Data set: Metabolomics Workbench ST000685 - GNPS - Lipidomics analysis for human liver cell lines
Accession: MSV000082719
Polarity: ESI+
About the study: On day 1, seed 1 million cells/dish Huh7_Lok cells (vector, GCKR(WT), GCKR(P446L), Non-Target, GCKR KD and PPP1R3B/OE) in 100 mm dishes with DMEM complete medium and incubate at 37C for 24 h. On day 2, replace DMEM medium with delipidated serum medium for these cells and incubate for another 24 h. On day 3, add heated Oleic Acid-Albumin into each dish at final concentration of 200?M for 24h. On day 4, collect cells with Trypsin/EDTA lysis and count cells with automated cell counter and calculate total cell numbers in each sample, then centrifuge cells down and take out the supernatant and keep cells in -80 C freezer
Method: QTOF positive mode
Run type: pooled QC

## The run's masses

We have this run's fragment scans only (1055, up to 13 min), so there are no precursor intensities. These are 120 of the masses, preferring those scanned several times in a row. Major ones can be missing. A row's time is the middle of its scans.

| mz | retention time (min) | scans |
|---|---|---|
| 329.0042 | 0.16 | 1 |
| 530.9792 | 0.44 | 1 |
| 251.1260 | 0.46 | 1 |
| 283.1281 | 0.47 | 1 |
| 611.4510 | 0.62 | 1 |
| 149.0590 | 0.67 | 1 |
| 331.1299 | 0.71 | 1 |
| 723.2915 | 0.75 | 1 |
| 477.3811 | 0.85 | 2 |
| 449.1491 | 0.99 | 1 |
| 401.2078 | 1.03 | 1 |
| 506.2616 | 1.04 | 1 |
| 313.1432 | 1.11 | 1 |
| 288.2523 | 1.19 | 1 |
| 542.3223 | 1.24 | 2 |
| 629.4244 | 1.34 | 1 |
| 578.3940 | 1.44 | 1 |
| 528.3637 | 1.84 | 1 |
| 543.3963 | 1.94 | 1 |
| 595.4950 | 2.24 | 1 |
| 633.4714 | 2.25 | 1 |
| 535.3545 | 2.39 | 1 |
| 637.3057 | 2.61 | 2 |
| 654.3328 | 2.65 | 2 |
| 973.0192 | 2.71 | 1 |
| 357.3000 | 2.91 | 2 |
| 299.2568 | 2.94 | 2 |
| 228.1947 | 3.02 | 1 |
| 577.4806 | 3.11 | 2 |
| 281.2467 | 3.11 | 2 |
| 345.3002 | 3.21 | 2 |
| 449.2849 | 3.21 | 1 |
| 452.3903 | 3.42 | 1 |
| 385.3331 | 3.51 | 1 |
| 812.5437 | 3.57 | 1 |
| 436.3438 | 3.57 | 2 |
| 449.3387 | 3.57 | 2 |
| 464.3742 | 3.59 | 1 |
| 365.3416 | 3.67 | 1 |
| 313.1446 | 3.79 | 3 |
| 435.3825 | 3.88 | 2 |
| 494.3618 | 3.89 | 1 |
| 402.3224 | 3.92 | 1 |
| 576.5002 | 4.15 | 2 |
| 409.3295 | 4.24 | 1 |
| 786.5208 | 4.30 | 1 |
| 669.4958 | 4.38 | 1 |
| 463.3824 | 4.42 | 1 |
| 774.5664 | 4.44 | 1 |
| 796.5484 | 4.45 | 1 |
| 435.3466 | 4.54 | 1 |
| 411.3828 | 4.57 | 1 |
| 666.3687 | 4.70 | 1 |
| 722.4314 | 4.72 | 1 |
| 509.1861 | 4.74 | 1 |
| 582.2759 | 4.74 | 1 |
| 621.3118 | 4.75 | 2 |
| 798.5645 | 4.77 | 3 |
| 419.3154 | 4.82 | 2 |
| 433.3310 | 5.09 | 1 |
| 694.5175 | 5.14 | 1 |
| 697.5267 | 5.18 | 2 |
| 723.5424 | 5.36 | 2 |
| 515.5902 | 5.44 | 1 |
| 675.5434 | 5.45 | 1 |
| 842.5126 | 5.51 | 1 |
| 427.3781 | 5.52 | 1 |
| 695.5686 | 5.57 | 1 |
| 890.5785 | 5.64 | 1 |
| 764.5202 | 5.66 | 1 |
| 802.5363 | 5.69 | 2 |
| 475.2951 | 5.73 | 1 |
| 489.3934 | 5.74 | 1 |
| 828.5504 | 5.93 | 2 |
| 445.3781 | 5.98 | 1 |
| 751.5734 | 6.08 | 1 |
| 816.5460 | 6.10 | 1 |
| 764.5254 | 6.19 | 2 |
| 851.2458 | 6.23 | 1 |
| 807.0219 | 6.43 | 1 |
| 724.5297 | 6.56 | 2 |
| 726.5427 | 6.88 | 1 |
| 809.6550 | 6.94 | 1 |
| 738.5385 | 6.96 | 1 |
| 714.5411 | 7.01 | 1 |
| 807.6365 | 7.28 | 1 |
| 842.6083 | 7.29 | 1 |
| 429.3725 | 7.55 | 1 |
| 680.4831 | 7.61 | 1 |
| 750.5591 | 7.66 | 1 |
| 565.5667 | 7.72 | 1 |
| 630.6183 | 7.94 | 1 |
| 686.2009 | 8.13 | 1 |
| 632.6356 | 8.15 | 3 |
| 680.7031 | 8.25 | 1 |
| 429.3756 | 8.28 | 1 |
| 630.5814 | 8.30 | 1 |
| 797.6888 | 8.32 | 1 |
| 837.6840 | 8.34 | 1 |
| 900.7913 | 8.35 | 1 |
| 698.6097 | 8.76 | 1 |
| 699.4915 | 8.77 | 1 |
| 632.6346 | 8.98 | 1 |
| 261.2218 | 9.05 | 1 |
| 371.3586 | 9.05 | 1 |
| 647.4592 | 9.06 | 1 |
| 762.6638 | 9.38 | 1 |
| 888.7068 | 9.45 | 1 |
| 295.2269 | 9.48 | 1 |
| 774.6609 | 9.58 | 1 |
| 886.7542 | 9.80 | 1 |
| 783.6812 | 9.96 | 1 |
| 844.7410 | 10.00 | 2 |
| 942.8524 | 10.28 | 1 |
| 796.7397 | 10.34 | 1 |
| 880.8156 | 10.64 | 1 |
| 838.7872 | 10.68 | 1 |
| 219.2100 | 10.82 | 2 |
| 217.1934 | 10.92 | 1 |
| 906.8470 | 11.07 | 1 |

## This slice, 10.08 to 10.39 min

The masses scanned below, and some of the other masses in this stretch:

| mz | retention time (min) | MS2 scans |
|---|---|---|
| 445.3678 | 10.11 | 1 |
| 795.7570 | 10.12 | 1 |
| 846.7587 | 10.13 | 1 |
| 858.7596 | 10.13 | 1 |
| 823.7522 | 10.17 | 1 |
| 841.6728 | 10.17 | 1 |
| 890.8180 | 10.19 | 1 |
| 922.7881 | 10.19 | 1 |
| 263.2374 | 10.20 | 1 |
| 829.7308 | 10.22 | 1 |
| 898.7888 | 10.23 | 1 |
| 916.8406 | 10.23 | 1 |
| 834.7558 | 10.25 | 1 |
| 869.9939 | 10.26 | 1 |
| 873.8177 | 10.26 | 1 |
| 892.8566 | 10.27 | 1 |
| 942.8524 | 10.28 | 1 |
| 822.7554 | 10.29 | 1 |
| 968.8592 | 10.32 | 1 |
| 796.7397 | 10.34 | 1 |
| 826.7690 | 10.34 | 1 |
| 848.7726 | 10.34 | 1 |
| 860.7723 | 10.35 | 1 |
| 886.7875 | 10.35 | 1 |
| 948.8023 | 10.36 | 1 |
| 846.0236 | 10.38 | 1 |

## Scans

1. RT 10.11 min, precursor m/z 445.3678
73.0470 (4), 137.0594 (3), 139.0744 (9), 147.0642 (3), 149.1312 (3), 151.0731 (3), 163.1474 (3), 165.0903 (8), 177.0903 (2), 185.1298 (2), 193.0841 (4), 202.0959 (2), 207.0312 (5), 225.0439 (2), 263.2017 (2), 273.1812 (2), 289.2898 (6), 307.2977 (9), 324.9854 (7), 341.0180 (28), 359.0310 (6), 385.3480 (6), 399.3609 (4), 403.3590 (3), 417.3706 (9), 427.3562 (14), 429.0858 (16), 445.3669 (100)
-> Reads as siloxane background ion.

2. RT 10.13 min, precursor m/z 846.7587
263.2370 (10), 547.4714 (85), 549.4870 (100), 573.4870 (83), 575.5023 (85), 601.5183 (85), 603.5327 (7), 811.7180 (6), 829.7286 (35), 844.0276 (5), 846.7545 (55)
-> Lipid: TG 50:3 (C53H96O6, [M+NH4]+).
Peak assignments: 263.2370: C18H31O+ | 547.4714: C35H63O4+ | 549.4870: C35H65O4+ | 573.4870: C37H65O4+ | 575.5023: C37H67O4+ | 601.5183: C39H69O4+ | 603.5327: C39H71O4+ | 811.7180: C53H95O5+ | 829.7286: C53H97O6+ | 846.7545: C53H100NO6+ (precursor)

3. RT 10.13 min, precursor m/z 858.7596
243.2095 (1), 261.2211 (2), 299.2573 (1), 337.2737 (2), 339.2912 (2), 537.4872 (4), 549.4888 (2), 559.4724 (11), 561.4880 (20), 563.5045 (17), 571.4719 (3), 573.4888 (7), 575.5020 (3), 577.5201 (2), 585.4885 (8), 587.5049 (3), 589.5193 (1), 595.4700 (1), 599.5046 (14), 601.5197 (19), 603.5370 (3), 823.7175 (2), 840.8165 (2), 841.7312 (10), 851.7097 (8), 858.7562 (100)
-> triacylglycerol; TG 51:4; C54H96O6; [M+NH4]+.
Peak assignments: 243.2095: C18H27+ | 261.2211: C18H29O+ | 299.2573: C18H35O3+ | 337.2737: C21H37O3+ | 537.4872: C34H65O4+ | 549.4888: C35H65O4+ | 559.4724: C36H63O4+ | 561.4880: C36H65O4+ | 563.5045: C36H67O4+ | 571.4719: C37H63O4+ | 573.4888: C37H65O4+ | 575.5020: C37H67O4+ | 577.5201: C37H69O4+ | 585.4885: C38H65O4+ | 587.5049: C38H67O4+ | 589.5193: C38H69O4+ | 599.5046: C39H67O4+ | 601.5197: C39H69O4+ | 603.5370: C39H71O4+ | 823.7175: C54H95O5+ | 841.7312: C54H97O6+ | 858.7562: C54H100NO6+ (precursor)

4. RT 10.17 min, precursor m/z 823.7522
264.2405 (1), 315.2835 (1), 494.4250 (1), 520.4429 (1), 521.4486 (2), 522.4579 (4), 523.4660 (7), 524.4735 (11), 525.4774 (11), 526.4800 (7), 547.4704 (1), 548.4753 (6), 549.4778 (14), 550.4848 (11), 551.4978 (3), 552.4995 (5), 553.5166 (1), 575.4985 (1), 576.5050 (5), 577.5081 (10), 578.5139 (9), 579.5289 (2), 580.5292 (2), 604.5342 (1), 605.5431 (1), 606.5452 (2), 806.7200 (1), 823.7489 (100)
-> Best ion formula, uncertain: C50H99N2O6+.
Peak assignments: 521.4486: C28H61N2O6+ | 526.4800: C32H64NO4+ | 547.4704: C30H63N2O6+ | 549.4778: C34H63NO4+• | 550.4848: C34H64NO4+ | 552.4995: C34H66NO4+ | 553.5166: C35H69O4+ | 575.4985: C32H67N2O6+ | 577.5081: C36H67NO4+• | 578.5139: C36H68NO4+ | 580.5292: C36H70NO4+ | 605.5431: C34H73N2O6+ | 606.5452: C38H72NO4+ | 806.7200: C50H96NO6+ | 823.7489: C50H99N2O6+ (precursor)

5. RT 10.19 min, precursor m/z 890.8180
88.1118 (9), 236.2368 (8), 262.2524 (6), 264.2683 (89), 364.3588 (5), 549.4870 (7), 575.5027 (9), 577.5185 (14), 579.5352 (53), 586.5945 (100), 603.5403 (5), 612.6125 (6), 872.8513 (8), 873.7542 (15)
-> Best ion formula, uncertain: C56H108NO6+.
Peak assignments: 236.2368: C16H30N+ | 262.2524: C18H32N+ | 264.2683: C18H34N+ | 364.3588: C24H46NO+ | 549.4870: C35H65O4+ | 575.5027: C37H67O4+ | 577.5185: C37H69O4+ | 579.5352: C37H71O4+ | 586.5945: C40H76NO+

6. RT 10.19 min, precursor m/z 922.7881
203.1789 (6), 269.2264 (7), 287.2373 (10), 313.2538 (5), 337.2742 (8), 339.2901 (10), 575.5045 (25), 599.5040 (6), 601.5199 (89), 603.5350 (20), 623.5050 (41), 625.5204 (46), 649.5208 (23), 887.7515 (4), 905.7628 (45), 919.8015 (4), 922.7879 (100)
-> [M+NH4]+ of TG 56:7, C59H100O6 (rule-based lipid annotation).
Peak assignments: 203.1789: C15H23+ | 269.2264: C20H29+ | 287.2373: C20H31O+ | 313.2538: C22H33O+ | 337.2742: C21H37O3+ | 339.2901: C21H39O3+ | 575.5045: C37H67O4+ | 599.5040: C39H67O4+ | 601.5199: C39H69O4+ | 603.5350: C39H71O4+ | 623.5050: C41H67O4+ | 625.5204: C41H69O4+ | 649.5208: C43H69O4+ | 887.7515: C59H99O5+ | 905.7628: C59H101O6+ | 922.7879: C59H104NO6+ (precursor)

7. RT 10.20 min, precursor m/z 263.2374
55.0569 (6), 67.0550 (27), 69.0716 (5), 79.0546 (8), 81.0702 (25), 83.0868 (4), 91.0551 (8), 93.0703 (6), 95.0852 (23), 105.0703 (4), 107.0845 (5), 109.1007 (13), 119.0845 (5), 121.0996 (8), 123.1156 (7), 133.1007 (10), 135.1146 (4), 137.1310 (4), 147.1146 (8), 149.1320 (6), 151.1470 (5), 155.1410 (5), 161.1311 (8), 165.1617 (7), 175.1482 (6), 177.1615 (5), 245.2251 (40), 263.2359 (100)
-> The ion is C18H31O+. Likely class: Fatty Acyls.
Peak assignments: 67.0550: C5H7+ | 79.0546: C6H7+ | 81.0702: C6H9+ | 91.0551: C7H7+ | 93.0703: C7H9+ | 95.0852: C7H11+ | 105.0703: C8H9+ | 107.0845: C8H11+ | 109.1007: C8H13+ | 119.0845: C9H11+ | 123.1156: C9H15+ | 133.1007: C10H13+ | 149.1320: C11H17+ | 151.1470: C11H19+ | 161.1311: C12H17+ | 175.1482: C13H19+ | 245.2251: C18H29+ | 263.2359: C18H31O+ (precursor)

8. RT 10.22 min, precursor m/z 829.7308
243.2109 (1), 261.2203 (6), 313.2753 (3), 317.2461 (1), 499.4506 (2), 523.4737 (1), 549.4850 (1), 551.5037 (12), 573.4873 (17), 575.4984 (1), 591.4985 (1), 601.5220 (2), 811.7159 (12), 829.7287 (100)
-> Ion C53H97O6+, likely [M+H]+ of C53H96O6; structure open. Likely class: Glycerolipids.
Peak assignments: 243.2109: C18H27+ | 261.2203: C18H29O+ | 313.2753: C19H37O3+ | 317.2461: C21H33O2+ | 499.4506: C34H59O2+ | 523.4737: C33H63O4+ | 549.4850: C35H65O4+ | 551.5037: C35H67O4+ | 573.4873: C37H65O4+ | 575.4984: C37H67O4+ | 591.4985: C37H67O5+ | 601.5220: C39H69O4+ | 811.7159: C53H95O5+ | 829.7287: C53H97O6+ (precursor)

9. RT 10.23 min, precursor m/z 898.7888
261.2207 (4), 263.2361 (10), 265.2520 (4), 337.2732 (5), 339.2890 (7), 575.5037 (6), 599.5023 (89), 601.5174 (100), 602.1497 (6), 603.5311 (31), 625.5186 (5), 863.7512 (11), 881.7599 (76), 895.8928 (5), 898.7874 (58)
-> Level 3: TG 54:5 | C57H100O6 | [M+NH4]+.
Peak assignments: 261.2207: C18H29O+ | 263.2361: C18H31O+ | 265.2520: C18H33O+ | 337.2732: C21H37O3+ | 339.2890: C21H39O3+ | 575.5037: C37H67O4+ | 599.5023: C39H67O4+ | 601.5174: C39H69O4+ | 603.5311: C39H71O4+ | 625.5186: C41H69O4+ | 863.7512: C57H99O5+ | 881.7599: C57H101O6+ | 898.7874: C57H104NO6+ (precursor)

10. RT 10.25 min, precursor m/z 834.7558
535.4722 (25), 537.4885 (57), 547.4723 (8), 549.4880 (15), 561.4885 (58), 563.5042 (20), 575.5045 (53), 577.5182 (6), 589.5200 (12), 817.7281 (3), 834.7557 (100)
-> Lipid: TG 49:2 (C52H96O6, [M+NH4]+).
Peak assignments: 535.4722: C34H63O4+ | 537.4885: C34H65O4+ | 547.4723: C35H63O4+ | 549.4880: C35H65O4+ | 561.4885: C36H65O4+ | 563.5042: C36H67O4+ | 575.5045: C37H67O4+ | 577.5182: C37H69O4+ | 589.5200: C38H69O4+ | 817.7281: C52H97O6+ | 834.7557: C52H100NO6+ (precursor)

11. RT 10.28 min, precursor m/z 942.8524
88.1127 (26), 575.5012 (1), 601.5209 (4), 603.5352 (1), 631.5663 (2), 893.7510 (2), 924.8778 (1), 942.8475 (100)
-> Best ion formula, uncertain: C60H112NO6+. A better scan would help confirm this.
Peak assignments: 575.5012: C37H67O4+ | 601.5209: C39H69O4+ | 603.5352: C39H71O4+ | 631.5663: C41H75O4+ | 942.8475: C60H112NO6+ (precursor)

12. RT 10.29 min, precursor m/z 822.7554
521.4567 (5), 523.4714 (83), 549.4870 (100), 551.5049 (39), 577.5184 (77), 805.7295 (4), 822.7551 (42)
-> Lipid: TG 48:1 (C51H96O6, [M+NH4]+).
Peak assignments: 521.4567: C33H61O4+ | 523.4714: C33H63O4+ | 549.4870: C35H65O4+ | 551.5049: C35H67O4+ | 577.5184: C37H69O4+ | 805.7295: C51H97O6+ | 822.7551: C51H100NO6+ (precursor)

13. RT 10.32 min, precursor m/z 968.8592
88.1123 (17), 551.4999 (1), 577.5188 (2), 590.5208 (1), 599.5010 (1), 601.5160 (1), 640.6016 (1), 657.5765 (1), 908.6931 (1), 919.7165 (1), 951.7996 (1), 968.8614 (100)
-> Best ion formula, uncertain: C62H112NO6+. The selected precursor is its M+2 isotope peak.

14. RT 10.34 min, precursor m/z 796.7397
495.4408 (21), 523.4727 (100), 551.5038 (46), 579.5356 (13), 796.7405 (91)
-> Level 3: TG 46:0 | C49H94O6 | [M+NH4]+.
Peak assignments: 495.4408: C31H59O4+ | 523.4727: C33H63O4+ | 551.5038: C35H67O4+ | 579.5356: C37H71O4+ | 796.7405: C49H98NO6+ (precursor)

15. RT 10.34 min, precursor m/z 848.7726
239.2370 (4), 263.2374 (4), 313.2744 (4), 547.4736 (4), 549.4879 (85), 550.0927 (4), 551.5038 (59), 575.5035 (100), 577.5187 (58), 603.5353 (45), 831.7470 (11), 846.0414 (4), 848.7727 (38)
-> Lipid: TG 50:2 (C53H98O6, [M+NH4]+).
Peak assignments: 239.2370: C16H31O+ | 263.2374: C18H31O+ | 313.2744: C19H37O3+ | 547.4736: C35H63O4+ | 549.4879: C35H65O4+ | 551.5038: C35H67O4+ | 575.5035: C37H67O4+ | 577.5187: C37H69O4+ | 603.5353: C39H71O4+ | 831.7470: C53H99O6+ | 848.7727: C53H102NO6+ (precursor)

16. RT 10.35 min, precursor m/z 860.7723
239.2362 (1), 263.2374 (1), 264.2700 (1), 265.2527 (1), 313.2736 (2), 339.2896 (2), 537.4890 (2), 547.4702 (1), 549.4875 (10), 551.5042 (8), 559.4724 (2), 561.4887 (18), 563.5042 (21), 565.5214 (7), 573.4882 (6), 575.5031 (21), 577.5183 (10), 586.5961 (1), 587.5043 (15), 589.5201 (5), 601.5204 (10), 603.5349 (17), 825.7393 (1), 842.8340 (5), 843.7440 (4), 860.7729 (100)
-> triacylglycerol; TG 51:3; C54H98O6; [M+NH4]+. Only the total of carbons and double bonds is known.
Peak assignments: 239.2362: C16H31O+ | 263.2374: C18H31O+ | 264.2700: C18H34N+ | 265.2527: C18H33O+ | 313.2736: C19H37O3+ | 339.2896: C21H39O3+ | 537.4890: C34H65O4+ | 547.4702: C35H63O4+ | 549.4875: C35H65O4+ | 551.5042: C35H67O4+ | 559.4724: C36H63O4+ | 561.4887: C36H65O4+ | 563.5042: C36H67O4+ | 565.5214: C36H69O4+ | 573.4882: C37H65O4+ | 575.5031: C37H67O4+ | 577.5183: C37H69O4+ | 587.5043: C38H67O4+ | 589.5201: C38H69O4+ | 601.5204: C39H69O4+ | 603.5349: C39H71O4+ | 843.7440: C54H99O6+ | 860.7729: C54H102NO6+ (precursor)

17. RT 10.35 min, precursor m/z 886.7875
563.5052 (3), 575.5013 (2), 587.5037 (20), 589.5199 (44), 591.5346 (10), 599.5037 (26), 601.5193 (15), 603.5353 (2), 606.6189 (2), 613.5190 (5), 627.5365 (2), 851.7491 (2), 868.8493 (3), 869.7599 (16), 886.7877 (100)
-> Lipid: TG 53:4 (C56H100O6, [M+NH4]+). Only the total of carbons and double bonds is known.
Peak assignments: 563.5052: C36H67O4+ | 575.5013: C37H67O4+ | 587.5037: C38H67O4+ | 589.5199: C38H69O4+ | 591.5346: C38H71O4+ | 599.5037: C39H67O4+ | 601.5193: C39H69O4+ | 603.5353: C39H71O4+ | 606.6189: C40H80NO2+ | 613.5190: C40H69O4+ | 627.5365: C41H71O4+ | 851.7491: C56H99O5+ | 869.7599: C56H101O6+ | 886.7877: C56H104NO6+ (precursor)

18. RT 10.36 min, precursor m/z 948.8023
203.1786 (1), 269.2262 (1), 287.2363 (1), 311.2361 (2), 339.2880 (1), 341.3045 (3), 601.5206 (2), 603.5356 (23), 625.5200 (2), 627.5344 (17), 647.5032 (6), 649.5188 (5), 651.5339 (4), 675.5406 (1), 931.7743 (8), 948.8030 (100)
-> Level 3: TG 58:8 | C61H102O6 | [M+NH4]+.
Peak assignments: 203.1786: C15H23+ | 269.2262: C20H29+ | 287.2363: C20H31O+ | 311.2361: C22H31O+ | 339.2880: C21H39O3+ | 341.3045: C21H41O3+ | 601.5206: C39H69O4+ | 603.5356: C39H71O4+ | 625.5200: C41H69O4+ | 627.5344: C41H71O4+ | 647.5032: C43H67O4+ | 649.5188: C43H69O4+ | 651.5339: C43H71O4+ | 931.7743: C61H103O6+ | 948.8030: C61H106NO6+ (precursor)

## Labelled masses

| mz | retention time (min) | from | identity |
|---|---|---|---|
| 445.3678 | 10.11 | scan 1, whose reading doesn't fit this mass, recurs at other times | unassigned (perhaps background, or a peak's tail) |
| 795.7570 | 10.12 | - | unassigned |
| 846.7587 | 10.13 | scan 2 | TG 50:3, C53H96O6 [M+NH4]+ |
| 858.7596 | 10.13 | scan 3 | TG 51:4, C54H96O6 [M+NH4]+ |
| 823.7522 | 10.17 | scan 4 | tentatively C50H99N2O6+ |
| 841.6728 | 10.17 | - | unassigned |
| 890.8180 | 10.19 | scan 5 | tentatively C56H108NO6+ |
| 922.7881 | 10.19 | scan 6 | TG 56:7, C59H100O6 [M+NH4]+ |
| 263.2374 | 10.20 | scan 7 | C18H31O+ |
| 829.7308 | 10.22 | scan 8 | probably C53H96O6 [M+H]+ |
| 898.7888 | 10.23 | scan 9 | TG 54:5, C57H100O6 [M+NH4]+ |
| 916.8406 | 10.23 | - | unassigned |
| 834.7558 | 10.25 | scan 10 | TG 49:2, C52H96O6 [M+NH4]+ |
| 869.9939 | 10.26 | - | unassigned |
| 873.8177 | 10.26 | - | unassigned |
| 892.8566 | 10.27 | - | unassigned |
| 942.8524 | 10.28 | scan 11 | tentatively C60H112NO6+ |
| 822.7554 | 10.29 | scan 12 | TG 48:1, C51H96O6 [M+NH4]+ |
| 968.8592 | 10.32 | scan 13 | perhaps an isotope peak of C62H112NO6+ |
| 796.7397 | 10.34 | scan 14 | TG 46:0, C49H94O6 [M+NH4]+ |
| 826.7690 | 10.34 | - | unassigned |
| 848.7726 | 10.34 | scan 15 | TG 50:2, C53H98O6 [M+NH4]+ |
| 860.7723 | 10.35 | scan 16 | TG 51:3, C54H98O6 [M+NH4]+ |
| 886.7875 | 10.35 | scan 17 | TG 53:4, C56H100O6 [M+NH4]+ |
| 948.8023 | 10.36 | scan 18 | TG 58:8, C61H102O6 [M+NH4]+ |
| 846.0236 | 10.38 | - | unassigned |